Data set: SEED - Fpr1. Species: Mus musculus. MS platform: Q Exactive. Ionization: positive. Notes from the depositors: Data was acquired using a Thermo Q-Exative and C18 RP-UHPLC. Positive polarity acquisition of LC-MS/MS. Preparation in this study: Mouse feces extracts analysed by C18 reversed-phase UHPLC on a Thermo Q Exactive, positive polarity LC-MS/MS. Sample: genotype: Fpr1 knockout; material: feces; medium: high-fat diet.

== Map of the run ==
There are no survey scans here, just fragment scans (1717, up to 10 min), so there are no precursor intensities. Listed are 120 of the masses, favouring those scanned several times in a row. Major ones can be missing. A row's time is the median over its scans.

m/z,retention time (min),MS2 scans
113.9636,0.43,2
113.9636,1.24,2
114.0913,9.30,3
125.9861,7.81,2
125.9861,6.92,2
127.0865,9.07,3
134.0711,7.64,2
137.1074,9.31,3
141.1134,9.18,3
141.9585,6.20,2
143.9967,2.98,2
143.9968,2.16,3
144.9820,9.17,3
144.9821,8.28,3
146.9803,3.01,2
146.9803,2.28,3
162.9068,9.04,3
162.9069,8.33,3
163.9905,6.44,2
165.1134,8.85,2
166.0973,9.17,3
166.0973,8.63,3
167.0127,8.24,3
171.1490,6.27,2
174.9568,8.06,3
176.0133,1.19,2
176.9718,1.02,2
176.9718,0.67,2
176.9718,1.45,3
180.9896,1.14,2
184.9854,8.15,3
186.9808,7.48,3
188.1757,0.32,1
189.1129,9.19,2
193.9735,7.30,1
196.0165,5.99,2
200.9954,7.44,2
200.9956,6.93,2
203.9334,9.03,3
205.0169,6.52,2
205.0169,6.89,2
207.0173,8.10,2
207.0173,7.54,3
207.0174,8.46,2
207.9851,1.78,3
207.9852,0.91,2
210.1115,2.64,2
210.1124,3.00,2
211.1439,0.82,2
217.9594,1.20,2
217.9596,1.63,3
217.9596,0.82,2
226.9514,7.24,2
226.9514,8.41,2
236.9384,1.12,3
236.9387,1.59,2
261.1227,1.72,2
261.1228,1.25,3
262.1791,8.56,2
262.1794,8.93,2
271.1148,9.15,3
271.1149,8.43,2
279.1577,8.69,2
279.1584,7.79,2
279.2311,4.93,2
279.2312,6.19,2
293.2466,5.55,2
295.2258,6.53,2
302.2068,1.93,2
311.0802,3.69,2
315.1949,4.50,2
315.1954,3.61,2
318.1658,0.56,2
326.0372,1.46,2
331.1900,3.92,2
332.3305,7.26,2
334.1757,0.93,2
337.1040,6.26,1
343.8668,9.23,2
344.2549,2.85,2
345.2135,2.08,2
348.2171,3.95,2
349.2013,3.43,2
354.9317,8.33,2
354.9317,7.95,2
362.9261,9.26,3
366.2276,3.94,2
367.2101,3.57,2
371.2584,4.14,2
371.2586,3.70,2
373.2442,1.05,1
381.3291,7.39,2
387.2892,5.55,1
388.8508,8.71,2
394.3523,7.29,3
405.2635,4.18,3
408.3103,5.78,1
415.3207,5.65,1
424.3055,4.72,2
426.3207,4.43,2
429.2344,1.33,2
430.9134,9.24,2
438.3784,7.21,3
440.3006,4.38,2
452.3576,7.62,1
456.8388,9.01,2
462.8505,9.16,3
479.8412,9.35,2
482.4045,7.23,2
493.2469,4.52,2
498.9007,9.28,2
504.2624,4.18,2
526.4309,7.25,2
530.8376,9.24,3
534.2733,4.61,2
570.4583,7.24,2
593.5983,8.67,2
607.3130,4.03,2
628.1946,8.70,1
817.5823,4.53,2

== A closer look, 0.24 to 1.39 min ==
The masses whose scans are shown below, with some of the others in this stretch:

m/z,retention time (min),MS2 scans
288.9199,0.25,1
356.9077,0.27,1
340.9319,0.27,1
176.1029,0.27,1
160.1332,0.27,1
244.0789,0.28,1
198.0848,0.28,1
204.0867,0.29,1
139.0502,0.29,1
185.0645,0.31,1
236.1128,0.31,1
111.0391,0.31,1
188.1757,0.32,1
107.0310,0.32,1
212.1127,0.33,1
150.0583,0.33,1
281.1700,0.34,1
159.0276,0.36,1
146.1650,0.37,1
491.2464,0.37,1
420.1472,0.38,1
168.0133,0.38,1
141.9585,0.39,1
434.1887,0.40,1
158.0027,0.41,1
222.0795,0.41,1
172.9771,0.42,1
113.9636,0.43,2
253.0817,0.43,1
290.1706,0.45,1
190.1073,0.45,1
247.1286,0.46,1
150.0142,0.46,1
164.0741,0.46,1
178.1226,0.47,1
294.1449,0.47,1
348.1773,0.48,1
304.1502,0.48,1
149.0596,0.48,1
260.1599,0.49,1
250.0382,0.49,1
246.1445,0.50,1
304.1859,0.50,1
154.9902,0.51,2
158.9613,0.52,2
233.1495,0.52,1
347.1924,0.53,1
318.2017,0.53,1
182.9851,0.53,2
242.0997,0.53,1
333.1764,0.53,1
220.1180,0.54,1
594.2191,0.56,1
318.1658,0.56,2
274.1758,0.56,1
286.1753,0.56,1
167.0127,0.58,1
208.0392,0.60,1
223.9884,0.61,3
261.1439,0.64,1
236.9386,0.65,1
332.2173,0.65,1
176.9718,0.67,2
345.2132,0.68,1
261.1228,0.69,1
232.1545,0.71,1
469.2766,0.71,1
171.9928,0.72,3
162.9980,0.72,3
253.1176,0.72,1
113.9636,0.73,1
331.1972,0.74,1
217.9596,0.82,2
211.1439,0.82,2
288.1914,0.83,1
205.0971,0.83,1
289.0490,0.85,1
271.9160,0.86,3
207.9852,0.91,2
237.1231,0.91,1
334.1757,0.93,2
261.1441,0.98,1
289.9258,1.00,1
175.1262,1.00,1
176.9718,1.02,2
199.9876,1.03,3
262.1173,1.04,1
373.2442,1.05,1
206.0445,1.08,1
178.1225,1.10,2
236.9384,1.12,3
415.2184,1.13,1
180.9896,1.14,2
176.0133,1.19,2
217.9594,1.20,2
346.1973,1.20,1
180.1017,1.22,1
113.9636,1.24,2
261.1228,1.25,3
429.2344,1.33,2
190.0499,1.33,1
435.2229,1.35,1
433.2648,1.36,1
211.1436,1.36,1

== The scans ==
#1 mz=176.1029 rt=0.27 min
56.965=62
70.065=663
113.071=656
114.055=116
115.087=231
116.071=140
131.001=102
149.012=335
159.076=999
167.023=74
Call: Neutral formula C6H13N3O3 ([M+H]+); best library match Citrulline, SMILES NC(=O)NCCCC(N)C(=O)O. Class: Organic acids and derivatives > Carboxylic acids and derivatives.
Peak assignments:
- 70.065 C4H8N+ (loss of C2H6N2O3)
- 113.071 C5H9N2O+ (loss of CH5NO2)
- 114.055 C5H8NO2+ (loss of CH6N2O)
- 115.087 C5H11N2O+ (loss of CH3NO2)
- 116.071 C5H10NO2+ from *CCCC(N)C(=O)O
- 159.076 C6H11N2O3+ (loss of NH3)

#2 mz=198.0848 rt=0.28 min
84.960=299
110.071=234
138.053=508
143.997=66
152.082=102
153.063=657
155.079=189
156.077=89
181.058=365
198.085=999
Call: Elutes with scan 1, and the two masses fit one molecule, C6H13N3O3, as [M+H]+ there and [M+Na]+ here. Level 3: C6H13N3O3 | [M+Na]+ | Citrulline or isomer | NC(=O)NCCCC(N)C(=O)O. (Organic acids and derivatives / Carboxylic acids and derivatives).
Peak assignments:
- 138.053 C5H9NNaO2+ (loss of CH4N2O)
- 153.063 C5H10N2NaO2+ (loss of CH3NO)
- 155.079 C5H12N2NaO2+ (loss of HNCO)
- 181.058 C6H10N2NaO3+ (loss of NH3)
- 198.085 precursor

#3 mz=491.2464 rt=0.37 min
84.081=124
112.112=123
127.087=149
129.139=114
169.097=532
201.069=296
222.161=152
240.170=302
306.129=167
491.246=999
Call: By mass alone: 169.097 C8H13N2O2+, 129.139 C7H17N2+, 127.087 C6H11N2O+, 112.112 C7H14N+, 84.081 C5H10N+. Often a marker: 84.081 (lysine or pipecolate immonium); isomers are possible.

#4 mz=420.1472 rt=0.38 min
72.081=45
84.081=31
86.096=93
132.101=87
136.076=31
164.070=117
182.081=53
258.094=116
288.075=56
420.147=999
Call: Neutral losses: C6H10O5 to 258.094. By mass alone: 136.076 C8H10NO+, 86.096 C5H12N+, 84.081 C5H10N+, 72.081 C4H10N+. Often a marker: 136.076 (tyrosine immonium), 86.096 (leucine or isoleucine immonium), 84.081 (lysine or pipecolate immonium); isomers are possible.

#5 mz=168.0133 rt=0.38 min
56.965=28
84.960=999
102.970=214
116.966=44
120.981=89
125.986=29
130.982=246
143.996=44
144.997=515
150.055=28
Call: Likely inorganic or metal-containing ion.

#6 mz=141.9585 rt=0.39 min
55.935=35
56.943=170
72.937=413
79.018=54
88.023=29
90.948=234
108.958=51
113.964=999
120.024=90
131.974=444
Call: Likely inorganic or metal-containing ion.

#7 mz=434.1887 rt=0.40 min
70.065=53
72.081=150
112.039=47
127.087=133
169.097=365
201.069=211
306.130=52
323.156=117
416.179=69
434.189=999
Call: Likely formula C17H31N5O4S2 ([M+H]+, ion C17H32N5O4S2+). Likely class: Carboxylic acids and derivatives.
Peak assignments:
- 70.065 C4H8N+
- 72.081 C4H10N+
- 112.039 C5H6NO2+
- 127.087 C6H11N2O+
- 169.097 C8H13N2O2+
- 306.130 C12H24N3O2S2+ (loss of C5H8N2O2)
- 323.156 C12H27N4O2S2+ (loss of C5H5NO2)
- 416.179 C17H30N5O3S2+ (loss of H2O)
- 434.189 precursor

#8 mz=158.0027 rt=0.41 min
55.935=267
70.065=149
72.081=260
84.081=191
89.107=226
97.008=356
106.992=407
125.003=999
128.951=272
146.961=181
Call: No confident match or formula.

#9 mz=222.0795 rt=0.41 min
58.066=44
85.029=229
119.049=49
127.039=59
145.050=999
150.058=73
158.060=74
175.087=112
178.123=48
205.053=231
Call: Composition C8H16NO4S+; not identified further. This scan alone may not settle the call.
Peak assignments:
- 85.029 C4H5O2+ (loss of C4H11NO2S)
- 119.049 C8H7O+
- 127.039 C6H7O3+
- 145.050 C6H9O4+ (loss of C2H7NS)
- 150.058 C5H12NO2S+ (loss of C3H4O2)
- 205.053 C8H13O4S+ (loss of NH3)

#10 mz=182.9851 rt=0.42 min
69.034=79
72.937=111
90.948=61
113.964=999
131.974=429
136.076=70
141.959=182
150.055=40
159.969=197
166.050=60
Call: Likely inorganic or metal-containing ion.

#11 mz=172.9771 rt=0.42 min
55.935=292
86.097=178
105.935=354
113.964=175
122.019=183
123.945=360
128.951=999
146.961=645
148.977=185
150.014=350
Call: Likely inorganic or metal-containing ion.

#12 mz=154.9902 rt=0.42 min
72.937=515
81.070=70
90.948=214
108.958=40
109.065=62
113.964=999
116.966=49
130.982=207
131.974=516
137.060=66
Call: Likely inorganic or metal-containing ion.

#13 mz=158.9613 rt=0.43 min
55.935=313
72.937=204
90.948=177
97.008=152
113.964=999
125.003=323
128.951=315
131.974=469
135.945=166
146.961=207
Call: Likely salt cluster ion.

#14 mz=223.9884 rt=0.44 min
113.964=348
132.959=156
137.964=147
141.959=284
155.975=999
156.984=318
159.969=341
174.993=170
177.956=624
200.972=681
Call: Likely inorganic or metal-containing ion.

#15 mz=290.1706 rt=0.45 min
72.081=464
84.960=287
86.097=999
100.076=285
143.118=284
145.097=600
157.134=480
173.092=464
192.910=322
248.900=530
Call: Likely formula C12H23N3O5 ([M+H]+, ion C12H24N3O5+).
Peak assignments:
- 72.081 C4H10N+
- 86.097 C5H12N+
- 100.076 C5H10NO+ (loss of C7H14N2O4)
- 143.118 C7H15N2O+ (loss of C5H9NO4)
- 145.097 C6H13N2O2+ (loss of C6H11NO3)
- 157.134 C8H17N2O+ (loss of C4H7NO4)
- 173.092 C7H13N2O3+ (loss of C5H11NO2)
Possible structures for C12H23N3O5 [M+H]+ (probability):
- Thr-Ala-Val, CC(NC(=O)C(N)C(C)O)C(=O)NC(C(=O)O)C(C)C, p=15%
- Leu-Ala-Ser, CC(C)CC(N)C(=O)NC(C)C(=O)NC(CO)C(=O)O, p=5%
- Ile-Ala-Ser, CCC(C)C(N)C(=O)NC(C)C(=O)NC(CO)C(=O)O, p=3%
- CC(C)C(NC(=O)C(C)(C)NC(=O)C(N)CO)C(=O)O (in silico), p=3%
- none of these, p=74%

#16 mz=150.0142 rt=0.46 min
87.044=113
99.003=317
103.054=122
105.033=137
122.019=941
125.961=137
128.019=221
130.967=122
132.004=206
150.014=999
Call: Neutral losses: H2O to 132.004, CO to 122.019.

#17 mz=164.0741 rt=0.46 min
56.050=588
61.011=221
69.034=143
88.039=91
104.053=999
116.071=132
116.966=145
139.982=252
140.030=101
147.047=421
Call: Composition C6H14NO2S+; not identified further. Likely class: Carboxylic acids and derivatives.
Peak assignments:
- 56.050 C3H6N+ (loss of C3H8O2S)
- 61.011 C2H5S+ (loss of C4H9NO2)
- 69.034 C4H5O+
- 88.039 C3H6NO2+ (loss of C3H8S)
- 104.053 C4H10NS+ (loss of C2H4O2)
- 116.071 C5H10NO2+ (loss of CH4S)
- 147.047 C6H11O2S+ (loss of NH3)

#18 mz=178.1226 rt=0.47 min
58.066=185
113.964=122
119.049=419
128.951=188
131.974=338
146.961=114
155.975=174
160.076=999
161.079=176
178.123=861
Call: Ion formula probably C11H16NO+. Some main peaks are unassigned, so the spectrum may be mixed.

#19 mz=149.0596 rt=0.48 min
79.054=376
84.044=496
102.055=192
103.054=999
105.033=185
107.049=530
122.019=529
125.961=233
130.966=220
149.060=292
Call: Likely formula C9H8O2 ([M+H]+, ion C9H9O2+).

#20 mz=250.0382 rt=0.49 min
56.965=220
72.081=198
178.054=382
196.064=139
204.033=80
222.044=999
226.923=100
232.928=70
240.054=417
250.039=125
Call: Probably not a sample metabolite as such: calcium adduct ion, CaC10H12NO4+. This scan alone may not settle the call.

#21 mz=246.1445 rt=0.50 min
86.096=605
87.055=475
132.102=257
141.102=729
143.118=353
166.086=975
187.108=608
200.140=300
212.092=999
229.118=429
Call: Likely formula C10H19N3O4 ([M+H]+, ion C10H20N3O4+). Likely class: Carboxylic acids and derivatives.
Peak assignments:
- 86.096 C5H12N+ (loss of C5H8N2O4)
- 87.055 C3H7N2O+ (loss of C7H13NO3)
- 132.102 C6H14NO2+ (loss of C4H6N2O2)
- 141.102 C7H13N2O+ (loss of C3H7NO3)
- 143.118 C7H15N2O+ (loss of C3H5NO3)
- 166.086 C9H12NO2+
- 187.108 C8H15N2O3+ (loss of C2H5NO)
- 200.140 C9H18N3O2+ (loss of CH2O2)
- 229.118 C10H17N2O4+ (loss of NH3)
Possible structures for C10H19N3O4 [M+H]+ (probability):
- Asparaginyl-Isoleucine, CCC(C)C(NC(=O)C(N)CC(N)=O)C(=O)O, p=18%
- Asn-Leu, CC(C)CC(NC(=O)C(N)CC(N)=O)C(=O)O, p=4%
- none of these, p=78%

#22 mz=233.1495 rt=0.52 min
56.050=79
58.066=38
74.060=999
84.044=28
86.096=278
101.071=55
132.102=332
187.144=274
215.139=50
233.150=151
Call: Likely formula C10H20N2O4 ([M+H]+, ion C10H21N2O4+). Likely class: Carboxylic acids and derivatives.
Peak assignments:
- 56.050 C3H6N+ (loss of C7H15NO4)
- 74.060 C3H8NO+ (loss of C7H13NO3)
- 86.096 C5H12N+ (loss of C5H9NO4)
- 101.071 C4H9N2O+ (loss of C6H12O3)
- 132.102 C6H14NO2+ (loss of C4H7NO2)
- 187.144 C9H19N2O2+ (loss of CH2O2)
- 215.139 C10H19N2O3+ (loss of H2O)
- 233.150 precursor

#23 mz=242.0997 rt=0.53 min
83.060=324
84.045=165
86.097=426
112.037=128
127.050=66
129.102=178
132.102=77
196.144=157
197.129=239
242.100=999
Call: Likely pantothenic acid, CC(C)(CO)C(O)C(=O)NCCC(=O)O (C9H17NO5, [M+Na]+).

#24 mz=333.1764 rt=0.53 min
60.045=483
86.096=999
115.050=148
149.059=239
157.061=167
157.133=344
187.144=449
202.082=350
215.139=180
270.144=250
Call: Tentatively Leu-Asn-Ser, CC(C)CC(N)C(=O)NC(CC(N)=O)C(=O)NC(CO)C(=O)O or a related isomer (C13H24N4O6, [M+H]+).
Peak assignments:
- 60.045 C2H6NO+
- 86.096 C5H12N+
- 115.050 C4H7N2O2+
- 149.059 C9H9O2+
- 157.061 C6H9N2O3+ (loss of C7H16N2O3)
- 157.133 C8H17N2O+ (loss of C5H8N2O5)
- 187.144 C9H19N2O2+ (loss of C4H6N2O4)
- 202.082 C7H12N3O4+ (loss of C6H13NO2)
- 215.139 C10H19N2O3+ (loss of C3H6N2O3)
- 270.144 C12H20N3O4+ (loss of CH5NO2)

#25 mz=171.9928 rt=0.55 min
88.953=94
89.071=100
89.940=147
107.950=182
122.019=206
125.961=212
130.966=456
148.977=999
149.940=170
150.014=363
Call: Likely inorganic or metal-containing ion.

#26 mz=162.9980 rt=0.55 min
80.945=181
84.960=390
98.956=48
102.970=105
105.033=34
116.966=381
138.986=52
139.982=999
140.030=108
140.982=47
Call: Likely inorganic or metal-containing ion. This scan alone may not settle the call.

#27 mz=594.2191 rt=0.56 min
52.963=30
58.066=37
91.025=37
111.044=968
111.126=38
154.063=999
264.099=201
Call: Tentative formulas, best first: C28H36NO13+, score 0.36. By mass alone: 111.044 C6H7O2+.

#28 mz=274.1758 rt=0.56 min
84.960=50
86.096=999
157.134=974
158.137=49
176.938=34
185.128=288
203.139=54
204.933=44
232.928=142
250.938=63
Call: Likely formula C12H23N3O4 ([M+H]+, ion C12H24N3O4+). Likely class: Polypeptides.
Peak assignments:
- 86.096 C5H12N+ (loss of C7H12N2O4)
- 157.134 C8H17N2O+ (loss of C4H7NO3)
- 185.128 C9H17N2O2+ (loss of C3H7NO2)
- 203.139 C9H19N2O3+ (loss of C3H5NO)
Possible structures for C12H23N3O4 [M+H]+ (probability):
- Leu-Ala-Ala, CC(C)CC(N)C(=O)NC(C)C(=O)NC(C)C(=O)O, p=27%
- Ile-Ala-Ala, CCC(C)C(N)C(=O)NC(C)C(=O)NC(C)C(=O)O, p=11%
- Ala-Ile-Ala, CCC(C)C(NC(=O)C(C)N)C(=O)NC(C)C(=O)O, p=6%
- Ala-Leu-Ala, CC(C)CC(NC(=O)C(C)N)C(=O)NC(C)C(=O)O, p=4%
- none of these, p=52%

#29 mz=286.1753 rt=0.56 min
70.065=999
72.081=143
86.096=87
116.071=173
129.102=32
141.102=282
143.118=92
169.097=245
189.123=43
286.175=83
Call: Tentatively Ala-Pro-Val, CC(N)C(=O)N1CCCC1C(=O)NC(C(=O)O)C(C)C or a related isomer (C13H23N3O4, [M+H]+).
Peak assignments:
- 70.065 C4H8N+
- 72.081 C4H10N+
- 86.096 C5H12N+
- 116.071 C5H10NO2+ (loss of C8H14N2O2)
- 141.102 C7H13N2O+ (loss of C6H11NO3)
- 143.118 C7H15N2O+ (loss of C6H9NO3)
- 169.097 C8H13N2O2+ (loss of C5H11NO2)
- 189.123 C8H17N2O3+ (loss of C5H7NO)
- 286.175 precursor

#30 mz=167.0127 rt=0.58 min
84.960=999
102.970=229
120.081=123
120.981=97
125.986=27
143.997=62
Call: Probably not a sample metabolite as such: calcium adduct ion, CaC5H7N2O2+.

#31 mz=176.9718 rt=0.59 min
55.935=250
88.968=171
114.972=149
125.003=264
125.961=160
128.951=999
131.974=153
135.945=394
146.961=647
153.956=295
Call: Likely inorganic or metal-containing ion.

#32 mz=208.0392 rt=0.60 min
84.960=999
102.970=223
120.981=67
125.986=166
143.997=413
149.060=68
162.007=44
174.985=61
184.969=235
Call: Probably not a sample metabolite as such: calcium adduct ion, CaC7H10N3O2+.

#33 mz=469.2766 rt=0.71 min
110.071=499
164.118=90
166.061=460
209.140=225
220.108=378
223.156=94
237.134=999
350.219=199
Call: Likely formula C21H36N6O6 ([M+H]+, ion C21H37N6O6+). Likely class: Polypeptides.
Peak assignments:
- 110.071 C5H8N3+
- 164.118 C9H14N3+
- 166.061 C7H8N3O2+
- 209.140 C10H17N4O+
- 220.108 C11H14N3O2+
- 223.156 C11H19N4O+
- 350.219 C17H28N5O3+ (loss of C4H9NO3)
Possible structures for C21H36N6O6 [M+H]+ (probability):
- CCC(C)C(NC(=O)C(Cc1cnc[nH]1)NC(=O)C(N)C(C)C)C(=O)NC(C(=O)O)C(C)O (in silico), p=11%
- CC(C)CC(NC(=O)C(Cc1cnc[nH]1)NC(=O)C(N)C(C)C)C(=O)NC(C(=O)O)C(C)O (in silico), p=5%
- none of these, p=84%

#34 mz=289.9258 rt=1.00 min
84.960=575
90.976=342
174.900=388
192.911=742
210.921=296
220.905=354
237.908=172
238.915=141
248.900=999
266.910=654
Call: Likely inorganic or metal-containing ion.

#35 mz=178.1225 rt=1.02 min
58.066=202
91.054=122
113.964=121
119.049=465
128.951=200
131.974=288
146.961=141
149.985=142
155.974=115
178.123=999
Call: Likely formula C11H16NO ([M]+, ion C11H16NO+).

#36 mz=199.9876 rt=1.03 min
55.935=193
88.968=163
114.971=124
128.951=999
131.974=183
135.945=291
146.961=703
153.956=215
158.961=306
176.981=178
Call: Likely inorganic or metal-containing ion.

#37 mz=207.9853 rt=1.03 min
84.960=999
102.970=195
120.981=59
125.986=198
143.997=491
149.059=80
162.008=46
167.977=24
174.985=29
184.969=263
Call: Likely inorganic or metal-containing ion.

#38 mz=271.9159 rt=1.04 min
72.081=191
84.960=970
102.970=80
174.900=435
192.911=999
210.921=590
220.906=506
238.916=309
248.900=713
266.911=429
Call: Likely inorganic or metal-containing ion.

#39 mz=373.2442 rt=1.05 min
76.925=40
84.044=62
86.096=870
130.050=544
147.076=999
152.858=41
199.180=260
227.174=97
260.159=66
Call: Likely formula C17H32N4O5 ([M+H]+, ion C17H33N4O5+). Likely class: Polypeptides.
Peak assignments:
- 84.044 C4H6NO+
- 86.096 C5H12N+
- 130.050 C5H8NO3+
- 147.076 C5H11N2O3+
- 199.180 C11H23N2O+ (loss of C6H10N2O4)
- 227.174 C12H23N2O2+ (loss of C5H10N2O3)
- 260.159 C11H22N3O4+ (loss of C6H11NO)
Possible structures for C17H32N4O5 [M+H]+ (probability):
- Leu-Leu-Gln, CC(C)CC(N)C(=O)NC(CC(C)C)C(=O)NC(CCC(N)=O)C(=O)O, p=12%
- Ile-Ile-Gln, CCC(C)C(N)C(=O)NC(C(=O)NC(CCC(N)=O)C(=O)O)C(C)CC, p=9%
- Leu-Ile-Gln, CCC(C)C(NC(=O)C(N)CC(C)C)C(=O)NC(CCC(N)=O)C(=O)O, p=8%
- Ile-Leu-Gln, CCC(C)C(N)C(=O)NC(CC(C)C)C(=O)NC(CCC(N)=O)C(=O)O, p=7%
- none of these, p=64%

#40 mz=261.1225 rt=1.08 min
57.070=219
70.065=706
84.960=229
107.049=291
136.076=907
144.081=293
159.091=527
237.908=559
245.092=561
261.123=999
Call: Tentatively cyclo(tyrosyl-prolyl), O=C1NC(Cc2ccc(O)cc2)C(=O)N2CCCC12 or a related isomer (C14H16N2O3, [M+H]+). Likely class: Carboxylic acids and derivatives.
Peak assignments:
- 57.070 C4H9+
- 70.065 C4H8N+ (loss of C10H9NO3)
- 107.049 C7H7O+ (loss of C7H10N2O2)
- 136.076 C8H10NO+ (loss of C6H7NO2)
- 144.081 C10H10N+ (loss of C4H7NO3)
- 159.091 C10H11N2+ (loss of C4H6O3)
- 245.092 C13H13N2O3+ (loss of CH4)
- 261.123 precursor

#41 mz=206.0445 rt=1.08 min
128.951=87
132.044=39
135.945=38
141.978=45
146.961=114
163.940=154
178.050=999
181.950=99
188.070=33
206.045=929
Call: Tentatively xanthurenic acid, O=C(O)c1cc(O)c2cccc(O)c2n1 (C10H7NO4, [M+H]+). Likely class: Quinolines and derivatives.
Peak assignments:
- 178.050 C9H8NO3+ (loss of CO)
- 206.045 precursor
Possible structures for C10H7NO4 [M+H]+ (probability):
- xanthurenic acid, O=C(O)c1cc(O)c2cccc(O)c2n1, p=70%
- none of these, p=30%

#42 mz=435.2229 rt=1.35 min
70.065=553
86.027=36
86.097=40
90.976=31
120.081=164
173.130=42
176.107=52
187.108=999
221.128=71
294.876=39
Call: Likely formula C21H30N4O6 ([M+H]+, ion C21H31N4O6+). Likely class: Polypeptides.
Peak assignments:
- 70.065 C4H8N+
- 120.081 C8H10N+
- 176.107 C11H14NO+
- 187.108 C8H15N2O3+
- 221.128 C12H17N2O2+
Possible structures for C21H30N4O6 [M+H]+ (probability):
- CC(NC(=O)C1CCCN1C(=O)C(Cc1ccccc1)NC(=O)C(N)C(C)O)C(=O)O (in silico), p=11%
- CC(NC(=O)C1CCCN1C(=O)C(NC(=O)C(N)Cc1ccccc1)C(C)O)C(=O)O (in silico), p=5%
- none of these, p=84%

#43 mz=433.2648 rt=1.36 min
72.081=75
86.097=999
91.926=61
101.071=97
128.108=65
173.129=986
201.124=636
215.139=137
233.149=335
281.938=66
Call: Likely formula C19H36N4O7 ([M+H]+, ion C19H37N4O7+).
Peak assignments:
- 72.081 C4H10N+
- 86.097 C5H12N+
- 101.071 C4H9N2O+
- 128.108 C7H14NO+
- 173.129 C8H17N2O2+
- 201.124 C9H17N2O3+
- 215.139 C10H19N2O3+
- 233.149 C10H21N2O4+
Possible structures for C19H36N4O7 [M+H]+ (probability):
- CC(C)CC(NC(=O)C(NC(=O)C(N)C(C)O)C(C)C)C(=O)NC(C(=O)O)C(C)O (in silico), p=8%
- CCC(C)C(NC(=O)C(NC(=O)C(N)C(C)O)C(C)C)C(=O)NC(C(=O)O)C(C)O (in silico), p=3%
- none of these, p=89%

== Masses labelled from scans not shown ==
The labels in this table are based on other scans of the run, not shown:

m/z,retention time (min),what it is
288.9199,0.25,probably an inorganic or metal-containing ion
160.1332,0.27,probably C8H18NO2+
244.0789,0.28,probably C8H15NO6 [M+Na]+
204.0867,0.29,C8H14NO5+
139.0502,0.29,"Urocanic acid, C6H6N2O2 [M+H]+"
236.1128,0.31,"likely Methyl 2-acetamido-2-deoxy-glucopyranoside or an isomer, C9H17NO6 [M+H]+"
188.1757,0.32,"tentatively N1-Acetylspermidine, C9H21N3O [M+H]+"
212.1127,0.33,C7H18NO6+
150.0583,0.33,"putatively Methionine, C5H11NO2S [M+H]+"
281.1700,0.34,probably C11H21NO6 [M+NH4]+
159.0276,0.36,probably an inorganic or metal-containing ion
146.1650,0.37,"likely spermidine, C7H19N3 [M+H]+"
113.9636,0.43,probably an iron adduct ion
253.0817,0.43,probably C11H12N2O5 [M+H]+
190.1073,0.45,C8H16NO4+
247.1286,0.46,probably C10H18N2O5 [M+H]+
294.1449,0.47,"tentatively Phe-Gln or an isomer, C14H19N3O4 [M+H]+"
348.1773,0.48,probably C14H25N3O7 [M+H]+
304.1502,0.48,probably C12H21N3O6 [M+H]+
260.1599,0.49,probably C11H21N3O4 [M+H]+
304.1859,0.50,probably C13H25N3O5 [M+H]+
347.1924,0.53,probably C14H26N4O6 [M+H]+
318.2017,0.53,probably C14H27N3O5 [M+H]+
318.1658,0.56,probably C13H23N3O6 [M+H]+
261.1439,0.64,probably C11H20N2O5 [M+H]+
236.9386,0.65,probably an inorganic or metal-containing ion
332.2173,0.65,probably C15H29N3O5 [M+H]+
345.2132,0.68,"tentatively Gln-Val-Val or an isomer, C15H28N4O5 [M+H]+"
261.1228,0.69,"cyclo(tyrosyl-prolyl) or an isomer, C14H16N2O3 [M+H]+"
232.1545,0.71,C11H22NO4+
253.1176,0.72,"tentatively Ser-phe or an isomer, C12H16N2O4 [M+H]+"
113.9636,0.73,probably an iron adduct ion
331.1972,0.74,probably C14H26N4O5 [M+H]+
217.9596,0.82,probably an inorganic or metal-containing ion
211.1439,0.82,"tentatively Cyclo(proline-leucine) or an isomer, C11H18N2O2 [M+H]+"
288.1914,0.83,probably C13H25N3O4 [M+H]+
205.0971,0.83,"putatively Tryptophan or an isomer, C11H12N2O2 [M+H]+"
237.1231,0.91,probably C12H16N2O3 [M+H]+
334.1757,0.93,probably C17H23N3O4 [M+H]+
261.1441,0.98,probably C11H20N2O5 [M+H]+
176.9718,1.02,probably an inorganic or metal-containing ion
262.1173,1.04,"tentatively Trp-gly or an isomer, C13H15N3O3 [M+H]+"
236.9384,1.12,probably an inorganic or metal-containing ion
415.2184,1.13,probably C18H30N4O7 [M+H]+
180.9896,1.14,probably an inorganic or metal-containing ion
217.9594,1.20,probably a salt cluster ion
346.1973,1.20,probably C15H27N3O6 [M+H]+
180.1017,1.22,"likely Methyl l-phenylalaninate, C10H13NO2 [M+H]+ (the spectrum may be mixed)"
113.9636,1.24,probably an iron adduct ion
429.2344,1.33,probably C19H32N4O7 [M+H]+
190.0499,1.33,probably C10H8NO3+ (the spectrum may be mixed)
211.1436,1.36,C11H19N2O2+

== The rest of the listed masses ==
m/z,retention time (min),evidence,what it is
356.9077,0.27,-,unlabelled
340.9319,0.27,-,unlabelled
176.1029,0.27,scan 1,"putatively Citrulline, C6H13N3O3 [M+H]+"
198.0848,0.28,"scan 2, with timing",probably [M+Na]+ of the molecule that gives 176.1029 (putatively Citrulline)
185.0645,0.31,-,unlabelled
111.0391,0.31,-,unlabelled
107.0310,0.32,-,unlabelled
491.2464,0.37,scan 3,unlabelled
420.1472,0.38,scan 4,unlabelled
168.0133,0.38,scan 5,probably an inorganic or metal-containing ion
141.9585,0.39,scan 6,probably an inorganic or metal-containing ion
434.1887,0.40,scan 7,probably C17H31N5O4S2 [M+H]+
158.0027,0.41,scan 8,unlabelled
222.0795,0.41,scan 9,probably C8H16NO4S+
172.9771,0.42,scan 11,probably an inorganic or metal-containing ion
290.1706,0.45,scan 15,probably C12H23N3O5 [M+H]+
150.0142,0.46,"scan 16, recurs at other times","unlabelled (perhaps background, or a peak's tail)"
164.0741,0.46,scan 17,C6H14NO2S+
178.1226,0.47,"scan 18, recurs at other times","tentatively C11H16NO+ (the spectrum may be mixed) (perhaps background, or a peak's tail)"
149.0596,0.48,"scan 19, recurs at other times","probably C9H8O2 [M+H]+ (perhaps background, or a peak's tail)"
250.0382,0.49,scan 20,probably a calcium adduct ion
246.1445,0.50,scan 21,probably C10H19N3O4 [M+H]+
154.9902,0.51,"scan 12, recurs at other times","probably an inorganic or metal-containing ion (perhaps background, or a peak's tail)"
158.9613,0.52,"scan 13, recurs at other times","probably a salt cluster ion (perhaps background, or a peak's tail)"
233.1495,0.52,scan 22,probably C10H20N2O4 [M+H]+
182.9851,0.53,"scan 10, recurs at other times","probably an inorganic or metal-containing ion (perhaps background, or a peak's tail)"
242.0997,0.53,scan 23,"likely pantothenic acid, C9H17NO5 [M+Na]+"
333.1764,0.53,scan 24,"tentatively Leu-Asn-Ser or an isomer, C13H24N4O6 [M+H]+"
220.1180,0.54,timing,probably [M+H]+ of the molecule that gives 242.0997 (likely pantothenic acid)
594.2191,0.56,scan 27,unlabelled
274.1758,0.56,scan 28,probably C12H23N3O4 [M+H]+
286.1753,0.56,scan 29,"tentatively Ala-Pro-Val or an isomer, C13H23N3O4 [M+H]+"
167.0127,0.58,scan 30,probably a calcium adduct ion
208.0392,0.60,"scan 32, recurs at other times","probably a calcium adduct ion (perhaps background, or a peak's tail)"
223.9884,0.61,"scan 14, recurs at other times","probably an inorganic or metal-containing ion (perhaps background, or a peak's tail)"
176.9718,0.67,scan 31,probably an inorganic or metal-containing ion
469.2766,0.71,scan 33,probably C21H36N6O6 [M+H]+
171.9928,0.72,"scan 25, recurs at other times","probably an inorganic or metal-containing ion (perhaps background, or a peak's tail)"
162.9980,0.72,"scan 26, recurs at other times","probably an inorganic or metal-containing ion (perhaps background, or a peak's tail)"
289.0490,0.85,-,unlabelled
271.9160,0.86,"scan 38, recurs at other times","probably an inorganic or metal-containing ion (perhaps background, or a peak's tail)"
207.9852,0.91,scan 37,probably an inorganic or metal-containing ion
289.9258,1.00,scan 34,probably an inorganic or metal-containing ion
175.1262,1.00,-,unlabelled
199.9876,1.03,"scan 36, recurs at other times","probably an inorganic or metal-containing ion (perhaps background, or a peak's tail)"
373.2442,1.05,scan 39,probably C17H32N4O5 [M+H]+
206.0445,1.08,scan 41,"tentatively xanthurenic acid, C10H7NO4 [M+H]+"
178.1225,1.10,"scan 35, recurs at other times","probably C11H16NO [M]+ (perhaps background, or a peak's tail)"
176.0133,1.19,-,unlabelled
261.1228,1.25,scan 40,"tentatively cyclo(tyrosyl-prolyl) or an isomer, C14H16N2O3 [M+H]+"
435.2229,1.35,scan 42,probably C21H30N4O6 [M+H]+
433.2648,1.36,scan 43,probably C19H36N4O7 [M+H]+

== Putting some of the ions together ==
- At 0.27 min, 2 masses probably come from one molecule, putatively Citrulline (C6H13N3O3): 176.1029 [M+H]+ and 198.0848 [M+Na]+.
- At 0.53 min, 2 masses probably come from one molecule, likely pantothenic acid (C9H17NO5): 242.0997 [M+Na]+ and 220.1180 [M+H]+.